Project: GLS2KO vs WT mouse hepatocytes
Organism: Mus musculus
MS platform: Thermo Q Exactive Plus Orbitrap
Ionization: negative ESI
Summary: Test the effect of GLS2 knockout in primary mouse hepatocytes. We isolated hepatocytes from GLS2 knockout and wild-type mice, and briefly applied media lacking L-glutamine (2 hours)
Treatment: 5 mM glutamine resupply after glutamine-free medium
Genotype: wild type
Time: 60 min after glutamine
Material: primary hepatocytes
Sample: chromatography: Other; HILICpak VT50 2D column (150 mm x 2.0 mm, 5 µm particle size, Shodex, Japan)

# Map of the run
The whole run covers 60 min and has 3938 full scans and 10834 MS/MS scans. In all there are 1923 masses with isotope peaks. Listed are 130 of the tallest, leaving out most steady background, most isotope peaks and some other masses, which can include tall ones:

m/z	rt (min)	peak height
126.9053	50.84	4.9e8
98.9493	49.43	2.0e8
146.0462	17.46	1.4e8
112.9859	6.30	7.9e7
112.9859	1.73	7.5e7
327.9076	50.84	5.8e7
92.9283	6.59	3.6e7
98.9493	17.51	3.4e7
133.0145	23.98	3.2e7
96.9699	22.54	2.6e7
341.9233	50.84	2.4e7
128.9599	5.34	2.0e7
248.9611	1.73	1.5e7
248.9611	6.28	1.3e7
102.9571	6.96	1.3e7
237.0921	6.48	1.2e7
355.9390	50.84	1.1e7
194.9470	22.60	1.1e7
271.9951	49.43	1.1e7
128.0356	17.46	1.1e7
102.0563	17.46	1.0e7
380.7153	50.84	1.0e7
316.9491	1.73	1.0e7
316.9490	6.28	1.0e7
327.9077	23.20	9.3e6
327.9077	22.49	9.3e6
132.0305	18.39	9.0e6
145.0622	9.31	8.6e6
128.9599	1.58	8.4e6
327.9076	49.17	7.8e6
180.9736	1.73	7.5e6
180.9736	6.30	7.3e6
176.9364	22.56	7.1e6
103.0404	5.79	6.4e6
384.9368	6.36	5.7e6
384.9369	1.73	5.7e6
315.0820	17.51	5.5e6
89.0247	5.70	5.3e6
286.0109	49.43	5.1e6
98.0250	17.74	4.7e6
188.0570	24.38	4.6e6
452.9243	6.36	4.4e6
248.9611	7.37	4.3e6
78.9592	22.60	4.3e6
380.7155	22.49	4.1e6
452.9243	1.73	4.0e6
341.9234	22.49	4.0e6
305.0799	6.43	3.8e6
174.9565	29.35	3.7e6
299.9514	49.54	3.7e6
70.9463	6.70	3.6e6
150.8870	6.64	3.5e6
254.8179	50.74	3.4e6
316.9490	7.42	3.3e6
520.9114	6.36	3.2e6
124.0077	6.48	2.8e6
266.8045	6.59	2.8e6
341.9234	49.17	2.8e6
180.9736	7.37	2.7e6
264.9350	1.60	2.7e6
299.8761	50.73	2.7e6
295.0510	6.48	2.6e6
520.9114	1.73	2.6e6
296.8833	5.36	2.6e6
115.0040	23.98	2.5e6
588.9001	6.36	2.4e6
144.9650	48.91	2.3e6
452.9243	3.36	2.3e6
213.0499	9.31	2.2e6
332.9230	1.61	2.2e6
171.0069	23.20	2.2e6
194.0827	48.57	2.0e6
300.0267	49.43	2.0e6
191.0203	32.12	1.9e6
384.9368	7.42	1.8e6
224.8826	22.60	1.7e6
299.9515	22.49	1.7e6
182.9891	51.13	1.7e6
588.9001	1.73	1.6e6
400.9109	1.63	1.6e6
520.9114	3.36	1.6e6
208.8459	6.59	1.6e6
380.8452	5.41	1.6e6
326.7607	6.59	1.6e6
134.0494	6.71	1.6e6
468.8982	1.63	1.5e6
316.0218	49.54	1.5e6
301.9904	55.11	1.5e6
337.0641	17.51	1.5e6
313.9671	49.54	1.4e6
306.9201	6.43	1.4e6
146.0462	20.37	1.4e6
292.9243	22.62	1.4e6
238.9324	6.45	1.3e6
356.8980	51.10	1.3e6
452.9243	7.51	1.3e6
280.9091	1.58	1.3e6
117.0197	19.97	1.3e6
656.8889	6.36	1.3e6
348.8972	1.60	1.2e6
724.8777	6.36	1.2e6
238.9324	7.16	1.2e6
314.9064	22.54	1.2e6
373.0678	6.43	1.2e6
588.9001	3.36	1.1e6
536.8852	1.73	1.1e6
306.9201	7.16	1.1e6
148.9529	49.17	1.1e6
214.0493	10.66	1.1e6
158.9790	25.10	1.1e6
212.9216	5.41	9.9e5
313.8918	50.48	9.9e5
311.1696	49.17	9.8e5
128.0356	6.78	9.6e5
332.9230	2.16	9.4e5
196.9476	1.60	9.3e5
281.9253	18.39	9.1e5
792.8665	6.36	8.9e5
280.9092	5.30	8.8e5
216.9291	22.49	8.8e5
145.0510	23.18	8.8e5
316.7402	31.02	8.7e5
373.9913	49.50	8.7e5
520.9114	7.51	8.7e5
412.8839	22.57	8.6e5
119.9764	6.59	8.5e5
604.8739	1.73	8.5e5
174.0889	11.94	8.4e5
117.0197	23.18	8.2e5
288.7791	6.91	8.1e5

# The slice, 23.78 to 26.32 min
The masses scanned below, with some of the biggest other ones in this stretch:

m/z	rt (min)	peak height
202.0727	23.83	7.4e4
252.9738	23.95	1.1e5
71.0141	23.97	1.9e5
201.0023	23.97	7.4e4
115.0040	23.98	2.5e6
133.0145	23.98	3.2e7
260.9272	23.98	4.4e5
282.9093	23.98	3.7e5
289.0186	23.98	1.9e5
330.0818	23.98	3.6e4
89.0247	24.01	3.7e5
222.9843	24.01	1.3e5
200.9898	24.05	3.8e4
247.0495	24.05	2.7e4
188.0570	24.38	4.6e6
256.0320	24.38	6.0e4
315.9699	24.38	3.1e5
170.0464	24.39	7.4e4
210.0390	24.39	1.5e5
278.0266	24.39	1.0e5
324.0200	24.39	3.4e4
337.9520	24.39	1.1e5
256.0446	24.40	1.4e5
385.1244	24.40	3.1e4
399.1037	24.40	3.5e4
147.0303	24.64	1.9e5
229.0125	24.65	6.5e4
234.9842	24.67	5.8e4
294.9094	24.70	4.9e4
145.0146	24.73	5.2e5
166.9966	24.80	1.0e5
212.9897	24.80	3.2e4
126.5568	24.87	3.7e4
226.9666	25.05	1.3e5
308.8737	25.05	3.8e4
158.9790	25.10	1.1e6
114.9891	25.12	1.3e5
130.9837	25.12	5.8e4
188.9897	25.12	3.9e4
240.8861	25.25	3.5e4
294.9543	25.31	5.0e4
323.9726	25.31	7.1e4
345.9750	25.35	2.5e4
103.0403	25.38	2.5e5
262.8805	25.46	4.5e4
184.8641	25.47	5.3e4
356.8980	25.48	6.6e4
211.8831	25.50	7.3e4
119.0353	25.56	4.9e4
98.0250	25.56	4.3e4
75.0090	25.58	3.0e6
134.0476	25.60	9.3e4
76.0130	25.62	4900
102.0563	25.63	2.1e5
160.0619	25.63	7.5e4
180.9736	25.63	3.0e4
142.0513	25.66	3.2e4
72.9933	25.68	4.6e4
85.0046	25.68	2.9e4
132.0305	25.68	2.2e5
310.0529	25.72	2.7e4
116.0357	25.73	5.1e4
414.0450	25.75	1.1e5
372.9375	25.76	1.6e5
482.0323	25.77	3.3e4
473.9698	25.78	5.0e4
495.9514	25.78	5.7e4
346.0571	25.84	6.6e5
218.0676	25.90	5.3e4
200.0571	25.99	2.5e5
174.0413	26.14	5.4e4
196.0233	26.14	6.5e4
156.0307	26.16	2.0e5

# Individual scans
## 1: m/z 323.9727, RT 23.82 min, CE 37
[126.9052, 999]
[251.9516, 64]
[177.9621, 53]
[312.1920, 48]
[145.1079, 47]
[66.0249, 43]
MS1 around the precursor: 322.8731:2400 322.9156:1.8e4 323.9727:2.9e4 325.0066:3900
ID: Likely inorganic or metal-containing ion. Confidence 0.65.

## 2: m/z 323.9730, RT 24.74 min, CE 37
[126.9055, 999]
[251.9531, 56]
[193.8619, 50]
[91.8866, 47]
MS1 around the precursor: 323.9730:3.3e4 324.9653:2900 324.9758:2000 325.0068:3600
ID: Likely inorganic or metal-containing ion. Confidence 0.65.

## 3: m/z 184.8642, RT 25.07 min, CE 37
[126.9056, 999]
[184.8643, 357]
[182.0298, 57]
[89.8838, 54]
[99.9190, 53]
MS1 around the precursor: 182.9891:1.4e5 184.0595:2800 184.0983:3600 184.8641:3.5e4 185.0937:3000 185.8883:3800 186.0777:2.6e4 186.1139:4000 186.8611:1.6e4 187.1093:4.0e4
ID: Likely inorganic or metal-containing ion. Confidence 0.65.

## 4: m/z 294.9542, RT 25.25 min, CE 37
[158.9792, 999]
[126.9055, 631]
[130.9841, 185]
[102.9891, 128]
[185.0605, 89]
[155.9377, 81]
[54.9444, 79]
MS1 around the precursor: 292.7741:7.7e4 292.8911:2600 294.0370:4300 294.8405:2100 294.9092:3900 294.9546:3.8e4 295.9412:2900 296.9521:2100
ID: Likely inorganic or metal-containing ion. Confidence 0.80.

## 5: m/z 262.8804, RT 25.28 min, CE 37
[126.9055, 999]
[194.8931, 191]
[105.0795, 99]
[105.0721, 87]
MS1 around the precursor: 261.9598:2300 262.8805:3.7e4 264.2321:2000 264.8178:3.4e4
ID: Likely inorganic or metal-containing ion. Confidence 0.65.

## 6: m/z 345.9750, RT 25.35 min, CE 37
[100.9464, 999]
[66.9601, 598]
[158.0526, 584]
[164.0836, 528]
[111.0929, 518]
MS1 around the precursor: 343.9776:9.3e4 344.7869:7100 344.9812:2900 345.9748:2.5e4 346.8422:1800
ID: Likely inorganic or metal-containing ion. A better scan would help confirm this. Confidence 0.78.

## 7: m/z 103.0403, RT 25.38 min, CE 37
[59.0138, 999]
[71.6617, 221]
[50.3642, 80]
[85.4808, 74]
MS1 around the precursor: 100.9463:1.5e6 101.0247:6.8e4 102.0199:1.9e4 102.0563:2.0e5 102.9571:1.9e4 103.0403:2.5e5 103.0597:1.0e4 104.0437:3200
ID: Ion formula C4H7O3-; adduct and structure open. A better scan would help confirm this. Confidence 0.98.
Fragment ions:
  m/z 59.0138 C2H3O2- (loss of C2H4O)

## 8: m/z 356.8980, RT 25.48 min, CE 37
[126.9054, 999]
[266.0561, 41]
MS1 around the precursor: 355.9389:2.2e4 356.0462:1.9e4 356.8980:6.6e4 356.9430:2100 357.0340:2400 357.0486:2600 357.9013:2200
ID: Likely inorganic or metal-containing ion. Confidence 0.65.

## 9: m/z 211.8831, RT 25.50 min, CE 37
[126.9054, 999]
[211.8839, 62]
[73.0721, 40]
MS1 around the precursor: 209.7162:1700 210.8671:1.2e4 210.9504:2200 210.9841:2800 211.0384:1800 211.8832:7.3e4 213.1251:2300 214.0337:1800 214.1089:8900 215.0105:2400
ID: Likely inorganic or metal-containing ion. Confidence 0.65.

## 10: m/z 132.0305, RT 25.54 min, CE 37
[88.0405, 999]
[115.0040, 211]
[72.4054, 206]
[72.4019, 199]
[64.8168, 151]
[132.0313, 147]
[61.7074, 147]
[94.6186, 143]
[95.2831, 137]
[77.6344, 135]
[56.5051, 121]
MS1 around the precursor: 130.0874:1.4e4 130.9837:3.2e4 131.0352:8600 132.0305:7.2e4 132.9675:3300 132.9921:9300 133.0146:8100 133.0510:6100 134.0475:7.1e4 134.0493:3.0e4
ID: Likely Aspartic acid, NC(CC(=O)O)C(=O)O (C4H7NO4, [M-H]-).

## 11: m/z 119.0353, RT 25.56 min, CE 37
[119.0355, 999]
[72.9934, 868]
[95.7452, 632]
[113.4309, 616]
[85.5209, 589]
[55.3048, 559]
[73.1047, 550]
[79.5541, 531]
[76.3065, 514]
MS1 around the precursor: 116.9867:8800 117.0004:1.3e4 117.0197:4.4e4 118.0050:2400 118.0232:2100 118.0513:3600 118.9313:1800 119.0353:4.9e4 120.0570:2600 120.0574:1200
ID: Ion formula C4H7O4-; adduct and structure open. A better scan would help confirm this. Much of the strong signal is not assigned to this ion.

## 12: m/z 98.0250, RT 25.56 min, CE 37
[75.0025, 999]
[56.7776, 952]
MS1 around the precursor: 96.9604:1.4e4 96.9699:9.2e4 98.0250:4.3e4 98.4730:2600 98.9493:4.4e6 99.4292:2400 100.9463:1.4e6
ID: Tentative composition C4H4NO2-. This ion alone may not settle the call. Much of the strong signal is not assigned to this ion.

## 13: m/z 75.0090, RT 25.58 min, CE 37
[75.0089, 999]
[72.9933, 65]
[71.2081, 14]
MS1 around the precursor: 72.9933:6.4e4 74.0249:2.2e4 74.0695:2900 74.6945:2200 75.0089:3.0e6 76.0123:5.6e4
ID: Ion formula C2H3O3-; adduct and structure open. A better scan would help confirm this.

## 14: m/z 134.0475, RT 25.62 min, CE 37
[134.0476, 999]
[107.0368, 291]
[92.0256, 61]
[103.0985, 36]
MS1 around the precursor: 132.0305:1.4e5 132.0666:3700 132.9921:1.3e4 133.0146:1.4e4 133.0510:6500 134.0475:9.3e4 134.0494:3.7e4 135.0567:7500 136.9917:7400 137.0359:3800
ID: Tentatively Adenine, Nc1nc[nH]c2ncnc1-2 (C5H5N5, [M-H]-). Confidence 0.56.
Fragment ions:
  m/z 92.0256 C4H2N3- (loss of CH2N2)
  m/z 107.0368 C4H3N4- (loss of HCN)
  m/z 134.0476 C5H4N5- (precursor)
Structure candidates for C5H5N5 [M-H]-, most likely first:
  Adenine, Nc1nc[nH]c2ncnc1-2 0.56
  1H-Pyrazolo[3,4-d]pyrimidin-4-amine, Nc1ncnc2[nH]ncc12 0.16
  none of these 0.28

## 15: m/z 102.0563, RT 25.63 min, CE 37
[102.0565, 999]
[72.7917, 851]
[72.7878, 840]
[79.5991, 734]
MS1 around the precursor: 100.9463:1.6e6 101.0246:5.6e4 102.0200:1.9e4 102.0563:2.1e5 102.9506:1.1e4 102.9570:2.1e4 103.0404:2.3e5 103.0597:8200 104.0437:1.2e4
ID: Ion formula C4H8NO2-; adduct and structure open. A better scan would help confirm this. Much of the strong signal is not assigned to this ion.

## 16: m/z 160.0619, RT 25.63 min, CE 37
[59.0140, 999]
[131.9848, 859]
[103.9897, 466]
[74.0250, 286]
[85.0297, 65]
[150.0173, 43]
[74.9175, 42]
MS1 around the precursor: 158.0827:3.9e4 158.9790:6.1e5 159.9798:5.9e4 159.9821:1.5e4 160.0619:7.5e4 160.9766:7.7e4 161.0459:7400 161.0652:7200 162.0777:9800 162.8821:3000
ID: Ion formula C6H10NO4-; adduct and structure open. Much of the strong signal is not assigned to this ion.

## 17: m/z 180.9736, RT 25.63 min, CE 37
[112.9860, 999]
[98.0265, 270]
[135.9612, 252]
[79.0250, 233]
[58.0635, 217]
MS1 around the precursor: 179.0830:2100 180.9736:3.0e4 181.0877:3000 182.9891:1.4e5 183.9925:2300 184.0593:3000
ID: Likely formula C2HF3O2 ([M-H+HCOONa]-, ion C3HF3NaO4-). This ion alone may not settle the call. Confidence 0.75.
Fragment ions:
  m/z 112.9860 C2F3O2- (loss of CHNaO2)

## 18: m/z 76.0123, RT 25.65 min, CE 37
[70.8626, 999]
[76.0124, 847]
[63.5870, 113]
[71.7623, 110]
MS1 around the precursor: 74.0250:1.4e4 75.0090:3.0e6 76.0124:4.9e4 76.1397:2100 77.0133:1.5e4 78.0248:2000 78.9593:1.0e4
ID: Ion formula C2H3O3-; adduct and structure open. What was isolated is the M+1 isotope of that ion.

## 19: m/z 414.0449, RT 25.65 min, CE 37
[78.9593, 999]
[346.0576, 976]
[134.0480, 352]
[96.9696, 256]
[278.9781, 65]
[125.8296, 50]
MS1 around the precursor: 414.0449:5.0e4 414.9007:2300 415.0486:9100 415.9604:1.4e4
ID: Tentatively adenosine 5'-monophosphate, Nc1ncnc2c1ncn2C1OC(COP(=O)(O)O)C(O)C1O or a related isomer (C10H14N5O7P, [M-H+HCOONa]-). This ion alone may not settle the call. Confidence 0.54.
Fragment ions:
  m/z 78.9593 O3P-
  m/z 96.9696 H2O4P-
  m/z 134.0480 C5H4N5-
  m/z 278.9781 C5H4N4O8P-
  m/z 346.0576 C10H13N5O7P- (loss of CHNaO2)

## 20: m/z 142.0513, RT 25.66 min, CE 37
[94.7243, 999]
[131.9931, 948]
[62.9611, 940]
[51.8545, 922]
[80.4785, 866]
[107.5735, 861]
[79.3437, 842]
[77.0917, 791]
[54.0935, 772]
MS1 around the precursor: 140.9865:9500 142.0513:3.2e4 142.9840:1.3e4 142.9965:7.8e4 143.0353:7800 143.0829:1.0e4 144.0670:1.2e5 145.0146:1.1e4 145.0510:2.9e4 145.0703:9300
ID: Tentative composition C6H8NO3-. Much of the strong signal is not assigned to this ion.

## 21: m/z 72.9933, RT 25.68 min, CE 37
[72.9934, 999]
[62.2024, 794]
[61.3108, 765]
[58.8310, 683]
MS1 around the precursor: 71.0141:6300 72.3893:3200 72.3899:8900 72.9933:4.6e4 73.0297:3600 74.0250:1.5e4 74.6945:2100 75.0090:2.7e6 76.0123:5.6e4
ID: Ion formula C2HO3-; adduct and structure open. A better scan would help confirm this.

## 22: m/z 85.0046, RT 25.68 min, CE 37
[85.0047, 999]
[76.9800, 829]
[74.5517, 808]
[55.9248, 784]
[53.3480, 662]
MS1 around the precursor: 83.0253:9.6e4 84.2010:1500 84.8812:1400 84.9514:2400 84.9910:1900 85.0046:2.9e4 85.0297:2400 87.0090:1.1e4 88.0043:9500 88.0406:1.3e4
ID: Ion formula C2HN2O2-; adduct and structure open. A better scan would help confirm this. Much of the strong signal is not assigned to this ion.

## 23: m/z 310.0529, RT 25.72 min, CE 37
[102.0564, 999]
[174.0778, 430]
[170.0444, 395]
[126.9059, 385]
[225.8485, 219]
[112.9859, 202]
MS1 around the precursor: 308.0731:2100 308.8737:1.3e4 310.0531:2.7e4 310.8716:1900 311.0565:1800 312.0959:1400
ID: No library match. No confident formula.

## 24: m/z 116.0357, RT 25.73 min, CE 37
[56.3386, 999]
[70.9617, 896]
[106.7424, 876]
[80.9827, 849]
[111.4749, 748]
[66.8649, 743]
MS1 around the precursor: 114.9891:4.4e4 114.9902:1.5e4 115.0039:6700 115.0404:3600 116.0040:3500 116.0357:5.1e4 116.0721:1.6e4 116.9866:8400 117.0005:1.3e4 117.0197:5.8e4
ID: Tentative composition C4H6NO3-. A better scan would help confirm this. Much of the strong signal is not assigned to this ion.

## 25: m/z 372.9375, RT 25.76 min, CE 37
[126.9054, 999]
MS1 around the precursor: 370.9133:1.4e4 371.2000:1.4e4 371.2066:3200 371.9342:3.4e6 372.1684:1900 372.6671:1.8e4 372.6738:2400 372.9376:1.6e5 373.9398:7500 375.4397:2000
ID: Likely inorganic or metal-containing ion. Confidence 0.65.

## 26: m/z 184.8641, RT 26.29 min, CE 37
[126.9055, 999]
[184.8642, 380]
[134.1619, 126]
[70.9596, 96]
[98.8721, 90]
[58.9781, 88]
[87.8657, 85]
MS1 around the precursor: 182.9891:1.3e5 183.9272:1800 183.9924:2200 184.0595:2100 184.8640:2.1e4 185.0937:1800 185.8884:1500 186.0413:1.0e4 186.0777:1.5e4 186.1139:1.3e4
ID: Likely inorganic or metal-containing ion. Confidence 0.65.

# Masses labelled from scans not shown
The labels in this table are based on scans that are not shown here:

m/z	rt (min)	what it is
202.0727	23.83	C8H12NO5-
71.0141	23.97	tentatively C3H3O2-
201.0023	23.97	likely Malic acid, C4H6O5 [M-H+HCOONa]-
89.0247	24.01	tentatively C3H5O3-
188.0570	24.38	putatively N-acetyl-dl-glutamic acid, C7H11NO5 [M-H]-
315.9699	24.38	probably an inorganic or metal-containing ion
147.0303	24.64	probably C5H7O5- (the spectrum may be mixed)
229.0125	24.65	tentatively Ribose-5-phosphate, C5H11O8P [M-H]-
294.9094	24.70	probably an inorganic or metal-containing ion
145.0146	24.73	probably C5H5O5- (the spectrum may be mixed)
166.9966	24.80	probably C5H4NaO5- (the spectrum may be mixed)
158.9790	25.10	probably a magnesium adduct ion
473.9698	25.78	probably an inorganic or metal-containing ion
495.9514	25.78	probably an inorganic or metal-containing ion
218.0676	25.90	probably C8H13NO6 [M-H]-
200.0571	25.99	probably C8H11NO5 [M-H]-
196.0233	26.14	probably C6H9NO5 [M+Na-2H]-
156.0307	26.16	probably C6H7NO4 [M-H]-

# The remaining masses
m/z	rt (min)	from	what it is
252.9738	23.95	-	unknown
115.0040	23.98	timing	probably [M-H-H2O]- of the molecule that gives 201.0023 (likely Malic acid)
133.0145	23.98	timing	probably [M-H]- of the molecule that gives 201.0023 (likely Malic acid)
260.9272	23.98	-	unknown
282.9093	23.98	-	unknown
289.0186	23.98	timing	probably [2M+Na-2H]- of the molecule that gives 201.0023 (likely Malic acid)
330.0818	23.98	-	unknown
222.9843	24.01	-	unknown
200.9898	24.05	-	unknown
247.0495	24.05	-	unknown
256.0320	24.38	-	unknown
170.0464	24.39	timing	probably [M-H-H2O]- of the molecule that gives 188.0570 (putatively N-acetyl-dl-glutamic acid)
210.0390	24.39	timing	probably [M+Na-2H]- of the molecule that gives 188.0570 (putatively N-acetyl-dl-glutamic acid)
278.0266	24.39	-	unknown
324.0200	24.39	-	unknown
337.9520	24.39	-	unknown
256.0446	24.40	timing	probably [M-H+HCOONa]- of the molecule that gives 188.0570 (putatively N-acetyl-dl-glutamic acid)
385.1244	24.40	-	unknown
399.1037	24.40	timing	probably [2M+Na-2H]- of the molecule that gives 188.0570 (putatively N-acetyl-dl-glutamic acid)
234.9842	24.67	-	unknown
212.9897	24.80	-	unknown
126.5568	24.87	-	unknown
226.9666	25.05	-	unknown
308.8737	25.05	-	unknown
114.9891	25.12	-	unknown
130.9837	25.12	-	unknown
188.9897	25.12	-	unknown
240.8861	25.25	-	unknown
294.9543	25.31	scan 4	probably an inorganic or metal-containing ion
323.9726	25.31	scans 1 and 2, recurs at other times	probably an inorganic or metal-containing ion (perhaps background, or a peak's tail)
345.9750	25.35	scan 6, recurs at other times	probably an inorganic or metal-containing ion (perhaps background, or a peak's tail)
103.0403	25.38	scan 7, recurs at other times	probably C4H7O3- (perhaps background, or a peak's tail)
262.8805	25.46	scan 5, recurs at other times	probably an inorganic or metal-containing ion (perhaps background, or a peak's tail)
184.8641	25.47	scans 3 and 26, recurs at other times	probably an inorganic or metal-containing ion (perhaps background, or a peak's tail)
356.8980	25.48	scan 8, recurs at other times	probably an inorganic or metal-containing ion (perhaps background, or a peak's tail)
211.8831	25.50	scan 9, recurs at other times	probably an inorganic or metal-containing ion (perhaps background, or a peak's tail)
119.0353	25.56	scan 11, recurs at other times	probably C4H7O4- (the spectrum may be mixed) (perhaps background, or a peak's tail)
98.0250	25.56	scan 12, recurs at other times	tentatively C4H4NO2- (the spectrum may be mixed) (perhaps background, or a peak's tail)
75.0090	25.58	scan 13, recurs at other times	probably C2H3O3- (perhaps background, or a peak's tail)
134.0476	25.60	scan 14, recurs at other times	tentatively Adenine, C5H5N5 [M-H]- (perhaps background, or a peak's tail)
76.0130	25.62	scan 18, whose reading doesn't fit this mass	unknown
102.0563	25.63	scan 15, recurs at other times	probably C4H8NO2- (the spectrum may be mixed) (perhaps background, or a peak's tail)
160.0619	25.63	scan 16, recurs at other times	probably C6H10NO4- (the spectrum may be mixed) (perhaps background, or a peak's tail)
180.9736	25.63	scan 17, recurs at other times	probably C2HF3O2 [M-H+HCOONa]- (perhaps background, or a peak's tail)
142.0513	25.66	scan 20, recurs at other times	tentatively C6H8NO3- (the spectrum may be mixed) (perhaps background, or a peak's tail)
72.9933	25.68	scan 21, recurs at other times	probably C2HO3- (perhaps background, or a peak's tail)
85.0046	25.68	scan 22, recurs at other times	probably C2HN2O2- (the spectrum may be mixed) (perhaps background, or a peak's tail)
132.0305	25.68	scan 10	likely Aspartic acid, C4H7NO4 [M-H]-
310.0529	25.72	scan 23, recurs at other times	unknown (perhaps background, or a peak's tail)
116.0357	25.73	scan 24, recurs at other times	tentatively C4H6NO3- (the spectrum may be mixed) (perhaps background, or a peak's tail)
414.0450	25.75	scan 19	tentatively adenosine 5'-monophosphate or an isomer, C10H14N5O7P [M-H+HCOONa]-
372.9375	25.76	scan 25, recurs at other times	probably an inorganic or metal-containing ion (perhaps background, or a peak's tail)
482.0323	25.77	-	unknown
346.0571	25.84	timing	probably [M-H]- of the molecule that gives 414.0450 (tentatively adenosine 5'-monophosphate or an isomer)
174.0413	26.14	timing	probably [M-H]- of the molecule that gives 196.0233 (C6H9NO5)

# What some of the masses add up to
- At 23.97 min, 4 masses probably come from one molecule, likely Malic acid (C4H6O5): 201.0023 [M-H+HCOONa]-, 133.0145 [M-H]-, 115.0040 [M-H-H2O]- and 289.0186 [2M+Na-2H]-.
- At 24.38 min, 5 masses probably come from one molecule, putatively N-acetyl-dl-glutamic acid (C7H11NO5): 188.0570 [M-H]-, 210.0390 [M+Na-2H]-, 256.0446 [M-H+HCOONa]-, 170.0464 [M-H-H2O]- and 399.1037 [2M+Na-2H]-.
- At 25.75 min, 2 masses probably come from one molecule, tentatively adenosine 5'-monophosphate or an isomer (C10H14N5O7P): 414.0450 [M-H+HCOONa]- and 346.0571 [M-H]-.
- At 26.14 min, 2 masses probably come from one molecule, C6H9NO5: 196.0233 [M+Na-2H]- and 174.0413 [M-H]-.